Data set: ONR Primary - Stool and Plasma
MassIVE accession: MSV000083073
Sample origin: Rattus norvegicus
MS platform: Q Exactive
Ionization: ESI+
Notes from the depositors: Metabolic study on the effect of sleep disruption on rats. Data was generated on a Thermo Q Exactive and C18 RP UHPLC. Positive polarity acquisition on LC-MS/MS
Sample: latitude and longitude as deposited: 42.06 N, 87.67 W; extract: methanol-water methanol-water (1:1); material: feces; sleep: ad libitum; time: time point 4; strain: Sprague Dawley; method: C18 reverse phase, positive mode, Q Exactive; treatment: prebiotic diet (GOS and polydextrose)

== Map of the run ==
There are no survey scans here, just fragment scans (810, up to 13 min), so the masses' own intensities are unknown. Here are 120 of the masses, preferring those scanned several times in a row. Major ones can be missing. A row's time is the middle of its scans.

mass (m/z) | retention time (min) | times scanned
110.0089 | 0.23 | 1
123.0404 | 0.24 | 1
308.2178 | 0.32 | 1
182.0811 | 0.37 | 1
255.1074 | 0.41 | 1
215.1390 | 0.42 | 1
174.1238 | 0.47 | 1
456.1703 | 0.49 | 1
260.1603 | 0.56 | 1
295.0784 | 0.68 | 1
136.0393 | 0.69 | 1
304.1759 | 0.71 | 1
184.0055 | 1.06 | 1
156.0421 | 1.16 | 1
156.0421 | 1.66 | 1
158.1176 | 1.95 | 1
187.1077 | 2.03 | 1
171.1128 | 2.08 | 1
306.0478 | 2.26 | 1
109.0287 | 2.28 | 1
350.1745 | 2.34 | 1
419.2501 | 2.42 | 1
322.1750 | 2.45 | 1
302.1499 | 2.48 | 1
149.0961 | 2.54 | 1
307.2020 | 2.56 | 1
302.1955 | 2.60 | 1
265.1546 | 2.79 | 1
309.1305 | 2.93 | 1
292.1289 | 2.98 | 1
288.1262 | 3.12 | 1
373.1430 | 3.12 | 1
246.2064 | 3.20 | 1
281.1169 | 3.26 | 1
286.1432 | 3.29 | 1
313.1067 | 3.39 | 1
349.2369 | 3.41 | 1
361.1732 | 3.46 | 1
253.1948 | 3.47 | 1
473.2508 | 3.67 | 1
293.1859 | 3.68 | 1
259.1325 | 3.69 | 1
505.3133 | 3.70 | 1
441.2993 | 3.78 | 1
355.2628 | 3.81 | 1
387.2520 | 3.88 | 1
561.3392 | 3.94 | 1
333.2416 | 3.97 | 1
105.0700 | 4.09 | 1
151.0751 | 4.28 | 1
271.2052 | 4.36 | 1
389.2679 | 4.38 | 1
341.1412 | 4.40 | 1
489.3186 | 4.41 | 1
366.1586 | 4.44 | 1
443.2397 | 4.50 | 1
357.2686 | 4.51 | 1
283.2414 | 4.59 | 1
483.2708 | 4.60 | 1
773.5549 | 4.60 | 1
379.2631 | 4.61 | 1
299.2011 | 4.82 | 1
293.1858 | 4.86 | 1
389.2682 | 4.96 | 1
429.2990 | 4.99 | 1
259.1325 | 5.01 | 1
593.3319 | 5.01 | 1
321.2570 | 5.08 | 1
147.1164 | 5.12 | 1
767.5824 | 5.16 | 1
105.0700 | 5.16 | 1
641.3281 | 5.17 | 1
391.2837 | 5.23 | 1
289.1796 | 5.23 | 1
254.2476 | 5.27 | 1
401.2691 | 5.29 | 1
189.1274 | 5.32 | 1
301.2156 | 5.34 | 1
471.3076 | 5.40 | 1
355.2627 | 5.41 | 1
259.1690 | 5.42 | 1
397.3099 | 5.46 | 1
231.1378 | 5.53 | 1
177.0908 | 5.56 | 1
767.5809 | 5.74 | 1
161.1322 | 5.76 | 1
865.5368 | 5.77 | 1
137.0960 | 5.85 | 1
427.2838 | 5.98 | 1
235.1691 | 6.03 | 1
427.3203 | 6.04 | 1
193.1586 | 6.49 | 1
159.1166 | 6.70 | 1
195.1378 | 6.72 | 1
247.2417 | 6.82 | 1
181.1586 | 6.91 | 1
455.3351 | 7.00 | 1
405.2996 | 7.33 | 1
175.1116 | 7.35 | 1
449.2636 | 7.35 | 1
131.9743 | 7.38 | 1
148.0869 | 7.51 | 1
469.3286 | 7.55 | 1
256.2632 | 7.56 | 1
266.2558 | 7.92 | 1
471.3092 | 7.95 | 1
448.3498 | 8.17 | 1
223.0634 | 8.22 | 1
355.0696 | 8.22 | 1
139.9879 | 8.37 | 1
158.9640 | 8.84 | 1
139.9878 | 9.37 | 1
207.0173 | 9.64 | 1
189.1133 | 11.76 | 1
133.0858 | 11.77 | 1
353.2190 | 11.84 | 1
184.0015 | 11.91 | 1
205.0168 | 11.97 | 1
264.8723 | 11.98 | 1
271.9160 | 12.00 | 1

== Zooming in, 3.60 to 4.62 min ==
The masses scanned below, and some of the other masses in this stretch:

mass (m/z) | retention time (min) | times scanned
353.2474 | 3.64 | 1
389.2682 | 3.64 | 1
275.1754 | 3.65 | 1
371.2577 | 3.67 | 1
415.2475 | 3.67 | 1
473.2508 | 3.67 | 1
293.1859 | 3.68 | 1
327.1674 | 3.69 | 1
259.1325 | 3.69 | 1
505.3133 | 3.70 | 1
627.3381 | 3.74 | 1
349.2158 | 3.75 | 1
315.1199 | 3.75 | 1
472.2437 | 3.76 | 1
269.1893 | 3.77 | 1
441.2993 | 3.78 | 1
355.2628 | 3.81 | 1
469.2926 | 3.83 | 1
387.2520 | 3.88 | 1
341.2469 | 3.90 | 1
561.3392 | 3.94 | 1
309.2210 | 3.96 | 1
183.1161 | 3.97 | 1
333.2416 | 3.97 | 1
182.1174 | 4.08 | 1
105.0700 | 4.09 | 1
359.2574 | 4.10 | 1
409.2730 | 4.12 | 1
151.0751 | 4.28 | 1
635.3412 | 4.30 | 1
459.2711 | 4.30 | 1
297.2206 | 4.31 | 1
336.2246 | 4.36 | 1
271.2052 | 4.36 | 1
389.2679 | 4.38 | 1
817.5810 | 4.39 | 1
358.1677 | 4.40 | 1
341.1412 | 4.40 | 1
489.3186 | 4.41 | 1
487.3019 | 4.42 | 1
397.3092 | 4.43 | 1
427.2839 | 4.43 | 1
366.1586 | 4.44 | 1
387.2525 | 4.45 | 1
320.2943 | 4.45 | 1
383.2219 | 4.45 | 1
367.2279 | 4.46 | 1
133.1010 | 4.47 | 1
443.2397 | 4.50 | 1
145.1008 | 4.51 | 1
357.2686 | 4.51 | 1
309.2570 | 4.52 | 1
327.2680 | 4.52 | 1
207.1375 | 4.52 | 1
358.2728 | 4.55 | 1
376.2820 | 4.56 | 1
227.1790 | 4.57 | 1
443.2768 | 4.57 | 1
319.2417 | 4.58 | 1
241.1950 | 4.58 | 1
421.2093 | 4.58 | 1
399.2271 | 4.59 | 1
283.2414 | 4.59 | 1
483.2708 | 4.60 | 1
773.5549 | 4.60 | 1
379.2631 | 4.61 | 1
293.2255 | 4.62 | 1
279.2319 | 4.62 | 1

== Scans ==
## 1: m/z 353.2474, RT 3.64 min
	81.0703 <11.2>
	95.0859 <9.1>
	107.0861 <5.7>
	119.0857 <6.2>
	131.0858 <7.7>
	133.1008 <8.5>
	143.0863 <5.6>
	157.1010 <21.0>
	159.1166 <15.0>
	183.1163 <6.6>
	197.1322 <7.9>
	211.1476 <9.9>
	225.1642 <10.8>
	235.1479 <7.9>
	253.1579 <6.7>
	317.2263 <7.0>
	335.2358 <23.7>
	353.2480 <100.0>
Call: Neutral losses: 2 H2O to 317.2263. Fragments: 159.1166 C12H15+, 157.1010 C12H13+. The ion is C24H33O2+. Estimated probability 0.99. Likely class: Steroids and steroid derivatives. Possibly formed in the source.

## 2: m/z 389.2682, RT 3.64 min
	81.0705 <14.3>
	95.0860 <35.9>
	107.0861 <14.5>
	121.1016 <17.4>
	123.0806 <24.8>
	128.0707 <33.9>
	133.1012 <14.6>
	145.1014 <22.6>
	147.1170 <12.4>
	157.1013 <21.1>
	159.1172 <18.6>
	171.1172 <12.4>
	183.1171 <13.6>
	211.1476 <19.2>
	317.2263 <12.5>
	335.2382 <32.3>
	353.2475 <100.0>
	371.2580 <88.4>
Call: Neutral losses: H2O to 371.2580, 2 H2O to 353.2475, 3 H2O to 335.2382. C24H37O4+; most likely C24H40O6 as [M+H-2H2O]+. No structure assigned. Estimated probability 0.83. Likely class: Steroids and steroid derivatives.
Structure candidates, most likely first: 3beta,7alpha,12alpha-Trihydroxychol-5-en-24-oic Acid, CC(CCC(=O)O)C1CCC2C3C(O)C=C4CC(O)CCC4(C)C3CC(O)C12C as [M+H-H2O]+ (0.11) | CC(CCC(=O)O)C1CCC2C3C(O)C(O)C4CC(O)CCC4(C)C3CC(O)C12C as [M+H-2H2O]+ (0.05) | CC(CCC(=O)O)C1CCC2C3C(=O)C(O)C4CC(O)CCC4(C)C3CCC12C as [M+H-H2O]+ (0.04) | other (0.80)

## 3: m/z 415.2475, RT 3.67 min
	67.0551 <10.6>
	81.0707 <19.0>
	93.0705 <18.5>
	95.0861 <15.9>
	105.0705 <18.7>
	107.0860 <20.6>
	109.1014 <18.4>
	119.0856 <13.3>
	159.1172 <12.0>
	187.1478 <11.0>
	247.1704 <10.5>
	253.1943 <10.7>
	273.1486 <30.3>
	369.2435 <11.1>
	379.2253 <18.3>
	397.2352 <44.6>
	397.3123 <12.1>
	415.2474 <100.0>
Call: Neutral losses: CH2O2 to 369.2435. The ion is C25H35O5+. Estimated probability 0.98.

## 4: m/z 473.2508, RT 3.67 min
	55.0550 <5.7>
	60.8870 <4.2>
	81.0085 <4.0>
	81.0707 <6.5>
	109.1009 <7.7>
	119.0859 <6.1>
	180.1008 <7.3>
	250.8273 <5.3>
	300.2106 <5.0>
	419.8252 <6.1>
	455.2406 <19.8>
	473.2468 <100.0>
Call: Neutral losses: H2O to 455.2406. Fragments with one fitting formula: 119.0859 C9H11+, 109.1009 C8H13+. No confident formula. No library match.

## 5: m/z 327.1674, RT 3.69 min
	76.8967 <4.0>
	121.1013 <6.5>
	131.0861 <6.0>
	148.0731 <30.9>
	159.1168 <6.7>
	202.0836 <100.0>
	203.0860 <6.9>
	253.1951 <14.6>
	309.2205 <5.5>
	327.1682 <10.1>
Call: Assigned ions: 202.0836 C10H13NNaO2+, 148.0731 C7H11NNaO+. Ion formula probably C17H24N2NaO3+. Estimated probability 0.69.

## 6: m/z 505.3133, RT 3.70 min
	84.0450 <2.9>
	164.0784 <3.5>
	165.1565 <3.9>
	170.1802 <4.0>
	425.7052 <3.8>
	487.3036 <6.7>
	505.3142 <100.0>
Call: Neutral losses: H2O to 487.3036. Ion formula probably C27H46NaO7+. This scan alone may not settle the call.

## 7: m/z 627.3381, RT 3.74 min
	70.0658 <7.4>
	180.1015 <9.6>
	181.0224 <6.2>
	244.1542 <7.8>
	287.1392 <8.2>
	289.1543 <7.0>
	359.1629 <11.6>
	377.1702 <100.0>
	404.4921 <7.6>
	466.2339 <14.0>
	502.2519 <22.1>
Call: Ion formula probably C33H47N4O8+. This spectrum alone may not be enough to confirm it. Estimated probability 0.70.

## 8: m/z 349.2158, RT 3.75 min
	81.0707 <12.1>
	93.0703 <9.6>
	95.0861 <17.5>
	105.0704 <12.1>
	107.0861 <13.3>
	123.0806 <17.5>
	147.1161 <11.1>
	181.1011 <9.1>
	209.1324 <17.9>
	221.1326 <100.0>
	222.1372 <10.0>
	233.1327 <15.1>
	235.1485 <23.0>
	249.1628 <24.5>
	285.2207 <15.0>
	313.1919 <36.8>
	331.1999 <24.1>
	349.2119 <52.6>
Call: Fragments with one fitting formula: 123.0806 C8H11O+, 107.0861 C8H11+, 105.0704 C8H9+, 95.0861 C7H11+, 93.0703 C7H9+. No confident formula. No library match.

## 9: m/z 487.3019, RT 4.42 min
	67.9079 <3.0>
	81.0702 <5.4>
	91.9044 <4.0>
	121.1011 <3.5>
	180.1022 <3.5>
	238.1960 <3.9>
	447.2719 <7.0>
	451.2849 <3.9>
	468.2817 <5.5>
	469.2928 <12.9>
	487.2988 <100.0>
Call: Neutral losses: H2O to 469.2928. Fragments with one fitting formula: 121.1011 C9H13+, 81.0702 C6H9+. No confident formula. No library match.

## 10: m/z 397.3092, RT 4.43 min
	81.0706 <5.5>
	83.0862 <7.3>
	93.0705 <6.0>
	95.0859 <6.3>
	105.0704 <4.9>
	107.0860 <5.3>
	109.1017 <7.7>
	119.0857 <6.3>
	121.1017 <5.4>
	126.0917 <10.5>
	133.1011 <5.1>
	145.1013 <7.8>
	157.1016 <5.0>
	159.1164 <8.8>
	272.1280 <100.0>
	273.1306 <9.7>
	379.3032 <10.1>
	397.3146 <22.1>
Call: Ion formula probably C27H41O2+. This scan alone may not settle the call. Much of the strong signal is not assigned to this ion.

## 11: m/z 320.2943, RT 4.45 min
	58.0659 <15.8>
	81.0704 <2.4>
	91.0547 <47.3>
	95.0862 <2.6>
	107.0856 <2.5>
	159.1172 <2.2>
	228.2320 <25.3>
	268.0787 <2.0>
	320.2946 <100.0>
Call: Fragment formulas: 228.2320 C14H30NO+, 91.0547 C7H7+, 58.0659 C3H8N+. C21H38NO+; most likely C21H38NO as [M]+. No structure assigned. Estimated probability 0.93. Likely class: Benzene and substituted derivatives.

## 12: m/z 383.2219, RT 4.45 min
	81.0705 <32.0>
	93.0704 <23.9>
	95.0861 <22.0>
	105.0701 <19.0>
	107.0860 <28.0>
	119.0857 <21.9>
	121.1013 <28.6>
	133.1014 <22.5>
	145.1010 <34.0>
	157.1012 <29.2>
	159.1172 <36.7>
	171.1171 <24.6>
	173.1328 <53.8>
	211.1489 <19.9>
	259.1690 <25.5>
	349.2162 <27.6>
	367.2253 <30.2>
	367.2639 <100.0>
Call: Fragments with one fitting formula: 173.1328 C13H17+, 159.1172 C12H15+, 157.1012 C12H13+, 145.1010 C11H13+, 81.0705 C6H9+. No confident formula. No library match.

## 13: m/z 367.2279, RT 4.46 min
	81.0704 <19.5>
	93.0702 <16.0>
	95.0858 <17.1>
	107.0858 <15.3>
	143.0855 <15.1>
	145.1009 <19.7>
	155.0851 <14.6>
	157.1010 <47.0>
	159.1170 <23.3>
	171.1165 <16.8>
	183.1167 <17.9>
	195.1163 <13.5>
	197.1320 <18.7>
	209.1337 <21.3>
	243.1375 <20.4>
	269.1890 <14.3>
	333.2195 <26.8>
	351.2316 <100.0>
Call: Fragments: 159.1170 C12H15+, 157.1010 C12H13+. Ion formula probably C24H31O3+. Estimated probability 0.74.

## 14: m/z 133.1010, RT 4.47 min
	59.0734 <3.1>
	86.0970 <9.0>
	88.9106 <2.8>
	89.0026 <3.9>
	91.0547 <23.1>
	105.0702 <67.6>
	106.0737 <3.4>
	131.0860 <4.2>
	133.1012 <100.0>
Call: Neutral losses: C2H4 to 105.0702, C3H6 to 91.0547. Fragments with one fitting formula: 131.0860 C10H11+, 105.0702 C8H9+, 91.0547 C7H7+. Possible markers: 91.0547 (benzyl or tropylium). No confident formula. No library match.

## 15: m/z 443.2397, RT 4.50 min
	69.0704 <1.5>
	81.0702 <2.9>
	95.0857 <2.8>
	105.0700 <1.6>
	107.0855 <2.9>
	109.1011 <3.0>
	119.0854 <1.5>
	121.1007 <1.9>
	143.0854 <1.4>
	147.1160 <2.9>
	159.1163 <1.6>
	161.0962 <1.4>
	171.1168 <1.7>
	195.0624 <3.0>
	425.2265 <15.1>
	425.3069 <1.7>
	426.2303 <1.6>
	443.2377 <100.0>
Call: Fragments with one fitting formula: 171.1168 C13H15+, 109.1011 C8H13+, 107.0855 C8H11+, 95.0857 C7H11+, 81.0702 C6H9+. No confident formula. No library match.

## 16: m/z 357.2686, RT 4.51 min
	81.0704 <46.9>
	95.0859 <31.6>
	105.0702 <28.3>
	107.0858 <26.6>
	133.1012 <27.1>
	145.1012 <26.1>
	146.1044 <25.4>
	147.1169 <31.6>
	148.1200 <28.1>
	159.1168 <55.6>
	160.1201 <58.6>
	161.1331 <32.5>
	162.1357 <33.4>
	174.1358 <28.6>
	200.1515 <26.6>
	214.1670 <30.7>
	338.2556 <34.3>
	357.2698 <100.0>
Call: Fragments with one fitting formula: 147.1169 C11H15+, 133.1012 C10H13+, 105.0702 C8H9+, 95.0859 C7H11+, 81.0704 C6H9+. No confident formula. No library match.

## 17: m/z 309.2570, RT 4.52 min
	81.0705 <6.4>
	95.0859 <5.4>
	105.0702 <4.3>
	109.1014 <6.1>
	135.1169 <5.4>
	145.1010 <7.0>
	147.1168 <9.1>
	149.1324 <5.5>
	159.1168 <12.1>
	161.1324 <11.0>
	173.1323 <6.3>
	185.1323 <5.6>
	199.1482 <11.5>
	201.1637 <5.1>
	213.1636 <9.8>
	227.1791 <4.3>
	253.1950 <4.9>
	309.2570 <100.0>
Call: Neutral losses: C4H8 to 253.1950. Ion formula probably C23H33+. This spectrum alone may not be enough to confirm it. Estimated probability 0.62.

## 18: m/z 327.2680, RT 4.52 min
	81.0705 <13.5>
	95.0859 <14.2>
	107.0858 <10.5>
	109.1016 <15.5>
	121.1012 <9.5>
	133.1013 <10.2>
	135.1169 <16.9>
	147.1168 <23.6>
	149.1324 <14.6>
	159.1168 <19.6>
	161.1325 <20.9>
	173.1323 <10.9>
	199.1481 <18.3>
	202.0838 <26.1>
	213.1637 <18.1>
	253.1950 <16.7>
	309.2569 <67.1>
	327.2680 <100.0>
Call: The ion is C23H35O+. Estimated probability 1.00. Likely class: Steroids and steroid derivatives.
Structure candidates for C23H34O [M+H]+, most likely first: C=C1C=CCC23CCC4C(CCC5CC(O)CCC54C)C2CCC13 (0.07) | C#CC(C)C1CCC2C3CC=C4CC(O)CCC4(C)C3CCC12C (0.06) | CC1CC(O)CC2CCC3=C4CCC5CCCCC5C4=CCC3C12 (0.03) | other (0.84)

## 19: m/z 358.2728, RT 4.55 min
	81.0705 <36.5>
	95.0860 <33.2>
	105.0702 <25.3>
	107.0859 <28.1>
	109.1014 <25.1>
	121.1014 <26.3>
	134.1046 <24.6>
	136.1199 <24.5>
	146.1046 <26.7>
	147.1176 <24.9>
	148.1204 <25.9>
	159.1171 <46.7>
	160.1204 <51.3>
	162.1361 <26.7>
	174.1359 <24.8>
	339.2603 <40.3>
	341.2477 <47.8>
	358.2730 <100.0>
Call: Neutral losses: NH3 to 341.2477. Fragments with one fitting formula: 159.1171 C12H15+, 121.1014 C9H13+, 107.0859 C8H11+, 95.0860 C7H11+, 81.0705 C6H9+. No confident formula. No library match.

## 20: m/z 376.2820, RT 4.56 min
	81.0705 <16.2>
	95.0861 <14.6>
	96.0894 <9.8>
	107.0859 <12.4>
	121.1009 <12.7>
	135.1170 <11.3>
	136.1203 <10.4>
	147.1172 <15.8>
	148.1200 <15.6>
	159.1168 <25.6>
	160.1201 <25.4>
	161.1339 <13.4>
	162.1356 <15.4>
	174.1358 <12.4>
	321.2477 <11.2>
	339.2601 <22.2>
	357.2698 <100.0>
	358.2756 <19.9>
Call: Ion formula probably C23H38NO3+.

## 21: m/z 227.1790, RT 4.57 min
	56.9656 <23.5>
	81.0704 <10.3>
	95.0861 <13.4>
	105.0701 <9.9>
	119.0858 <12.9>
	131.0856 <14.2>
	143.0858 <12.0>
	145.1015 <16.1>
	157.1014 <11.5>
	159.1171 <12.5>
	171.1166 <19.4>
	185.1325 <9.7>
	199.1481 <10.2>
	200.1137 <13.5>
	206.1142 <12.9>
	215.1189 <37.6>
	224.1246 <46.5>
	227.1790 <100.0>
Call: Neutral losses: C2H4 to 199.1481, C3H6 to 185.1325, C4H8 to 171.1166, C5H8 to 159.1171. Ion formula probably C17H23+. Estimated probability 0.65.

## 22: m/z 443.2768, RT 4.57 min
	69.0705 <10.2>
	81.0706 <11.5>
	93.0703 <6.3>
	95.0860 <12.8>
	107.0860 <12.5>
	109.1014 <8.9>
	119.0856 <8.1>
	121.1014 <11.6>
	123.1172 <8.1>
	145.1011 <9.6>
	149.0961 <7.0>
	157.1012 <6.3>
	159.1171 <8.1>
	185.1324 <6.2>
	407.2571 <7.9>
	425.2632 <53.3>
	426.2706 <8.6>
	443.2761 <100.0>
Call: Neutral losses: 2 H2O to 407.2571. Fragments with one fitting formula: 121.1014 C9H13+, 107.0860 C8H11+, 95.0860 C7H11+, 81.0706 C6H9+, 69.0705 C5H9+. No confident formula. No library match.

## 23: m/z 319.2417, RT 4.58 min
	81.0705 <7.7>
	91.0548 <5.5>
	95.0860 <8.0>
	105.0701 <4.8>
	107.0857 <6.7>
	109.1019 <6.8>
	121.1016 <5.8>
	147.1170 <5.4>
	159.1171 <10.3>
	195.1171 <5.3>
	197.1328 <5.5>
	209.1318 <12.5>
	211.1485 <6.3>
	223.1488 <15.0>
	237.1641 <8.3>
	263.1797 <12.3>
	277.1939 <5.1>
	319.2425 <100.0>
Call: Neutral losses: C4H8 to 263.1797. Ion formula probably C24H31+. Estimated probability 0.77.

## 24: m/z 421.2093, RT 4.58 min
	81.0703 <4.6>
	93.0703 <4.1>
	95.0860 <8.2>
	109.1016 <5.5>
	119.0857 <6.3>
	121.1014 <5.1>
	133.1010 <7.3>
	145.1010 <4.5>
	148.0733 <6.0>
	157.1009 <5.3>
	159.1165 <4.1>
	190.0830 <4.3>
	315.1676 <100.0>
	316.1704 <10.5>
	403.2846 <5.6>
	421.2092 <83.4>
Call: C23H30N2NaO4+; most likely C23H30N2O4 as [M+Na]+. No structure assigned. Estimated probability 0.71.

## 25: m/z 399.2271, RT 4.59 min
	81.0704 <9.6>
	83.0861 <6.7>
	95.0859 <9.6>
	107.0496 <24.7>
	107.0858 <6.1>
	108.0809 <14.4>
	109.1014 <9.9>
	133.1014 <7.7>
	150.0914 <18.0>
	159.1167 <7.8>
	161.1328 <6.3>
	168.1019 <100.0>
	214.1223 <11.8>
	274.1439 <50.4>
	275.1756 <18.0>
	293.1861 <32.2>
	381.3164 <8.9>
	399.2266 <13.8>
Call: Appears at about the same time as scan 24, and the two masses fit one molecule, C23H30N2O4, as [M+Na]+ there and [M+H]+ here. That would make the ion C23H31N2O4+.

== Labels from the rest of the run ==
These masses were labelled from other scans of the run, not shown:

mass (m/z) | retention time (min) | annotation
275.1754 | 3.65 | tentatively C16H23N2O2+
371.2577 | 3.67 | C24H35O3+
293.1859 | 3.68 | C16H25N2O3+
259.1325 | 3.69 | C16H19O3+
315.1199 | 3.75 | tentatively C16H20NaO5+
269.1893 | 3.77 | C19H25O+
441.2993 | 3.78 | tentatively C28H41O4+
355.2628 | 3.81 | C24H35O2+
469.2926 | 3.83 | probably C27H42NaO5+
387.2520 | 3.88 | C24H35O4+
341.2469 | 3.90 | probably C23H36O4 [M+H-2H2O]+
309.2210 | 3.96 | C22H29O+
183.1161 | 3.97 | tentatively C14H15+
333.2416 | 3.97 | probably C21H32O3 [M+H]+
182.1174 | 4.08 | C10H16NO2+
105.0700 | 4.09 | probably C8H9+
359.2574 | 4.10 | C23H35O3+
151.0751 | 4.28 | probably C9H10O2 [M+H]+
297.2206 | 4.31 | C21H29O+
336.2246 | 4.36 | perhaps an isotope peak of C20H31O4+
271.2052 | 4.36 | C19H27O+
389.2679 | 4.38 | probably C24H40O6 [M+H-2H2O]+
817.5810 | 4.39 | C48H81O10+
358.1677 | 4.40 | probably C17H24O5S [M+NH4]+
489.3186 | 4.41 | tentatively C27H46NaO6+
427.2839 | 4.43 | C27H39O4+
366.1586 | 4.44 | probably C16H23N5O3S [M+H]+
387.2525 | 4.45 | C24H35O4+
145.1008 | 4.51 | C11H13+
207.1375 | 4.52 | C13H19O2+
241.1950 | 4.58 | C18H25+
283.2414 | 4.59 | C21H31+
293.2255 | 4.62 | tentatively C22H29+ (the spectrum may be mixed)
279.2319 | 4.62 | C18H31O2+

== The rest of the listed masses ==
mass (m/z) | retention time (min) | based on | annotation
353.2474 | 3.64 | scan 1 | C24H33O2+
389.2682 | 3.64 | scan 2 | probably C24H40O6 [M+H-2H2O]+
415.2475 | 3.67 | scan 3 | C25H35O5+
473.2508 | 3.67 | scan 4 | unknown
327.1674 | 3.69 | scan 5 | tentatively C17H24N2NaO3+
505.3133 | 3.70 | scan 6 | tentatively C27H46NaO7+
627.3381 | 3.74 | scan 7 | tentatively C33H47N4O8+
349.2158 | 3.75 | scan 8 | unknown
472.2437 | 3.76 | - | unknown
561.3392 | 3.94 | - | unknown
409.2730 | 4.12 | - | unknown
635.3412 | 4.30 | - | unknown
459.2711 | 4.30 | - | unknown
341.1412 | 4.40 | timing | probably [M+H]+ of the molecule that gives 358.1677 (C17H24O5S)
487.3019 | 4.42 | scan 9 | unknown
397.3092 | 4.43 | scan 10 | tentatively C27H41O2+ (the spectrum may be mixed)
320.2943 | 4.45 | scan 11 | probably C21H38NO [M]+
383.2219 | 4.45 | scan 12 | unknown
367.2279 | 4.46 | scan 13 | tentatively C24H31O3+
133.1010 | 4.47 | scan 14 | unknown
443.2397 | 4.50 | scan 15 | unknown
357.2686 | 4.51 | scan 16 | unknown
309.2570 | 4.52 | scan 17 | tentatively C23H33+
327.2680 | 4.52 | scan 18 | C23H35O+
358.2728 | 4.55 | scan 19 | unknown
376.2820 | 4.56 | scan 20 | tentatively C23H38NO3+
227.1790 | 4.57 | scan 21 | tentatively C17H23+
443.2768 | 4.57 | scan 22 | unknown
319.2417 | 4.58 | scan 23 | tentatively C24H31+
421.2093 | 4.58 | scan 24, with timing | probably [M+Na]+ of the molecule that gives 399.2271 (C23H30N2O4)
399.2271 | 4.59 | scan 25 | probably C23H30N2O4 [M+H]+
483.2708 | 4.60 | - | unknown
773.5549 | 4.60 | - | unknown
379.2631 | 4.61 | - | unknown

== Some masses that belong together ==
- At 4.40 min, 2 masses probably come from one molecule, C17H24O5S: 358.1677 [M+NH4]+ and 341.1412 [M+H]+.
- At 4.59 min, 2 masses probably come from one molecule, C23H30N2O4: 399.2271 [M+H]+ and 421.2093 [M+Na]+.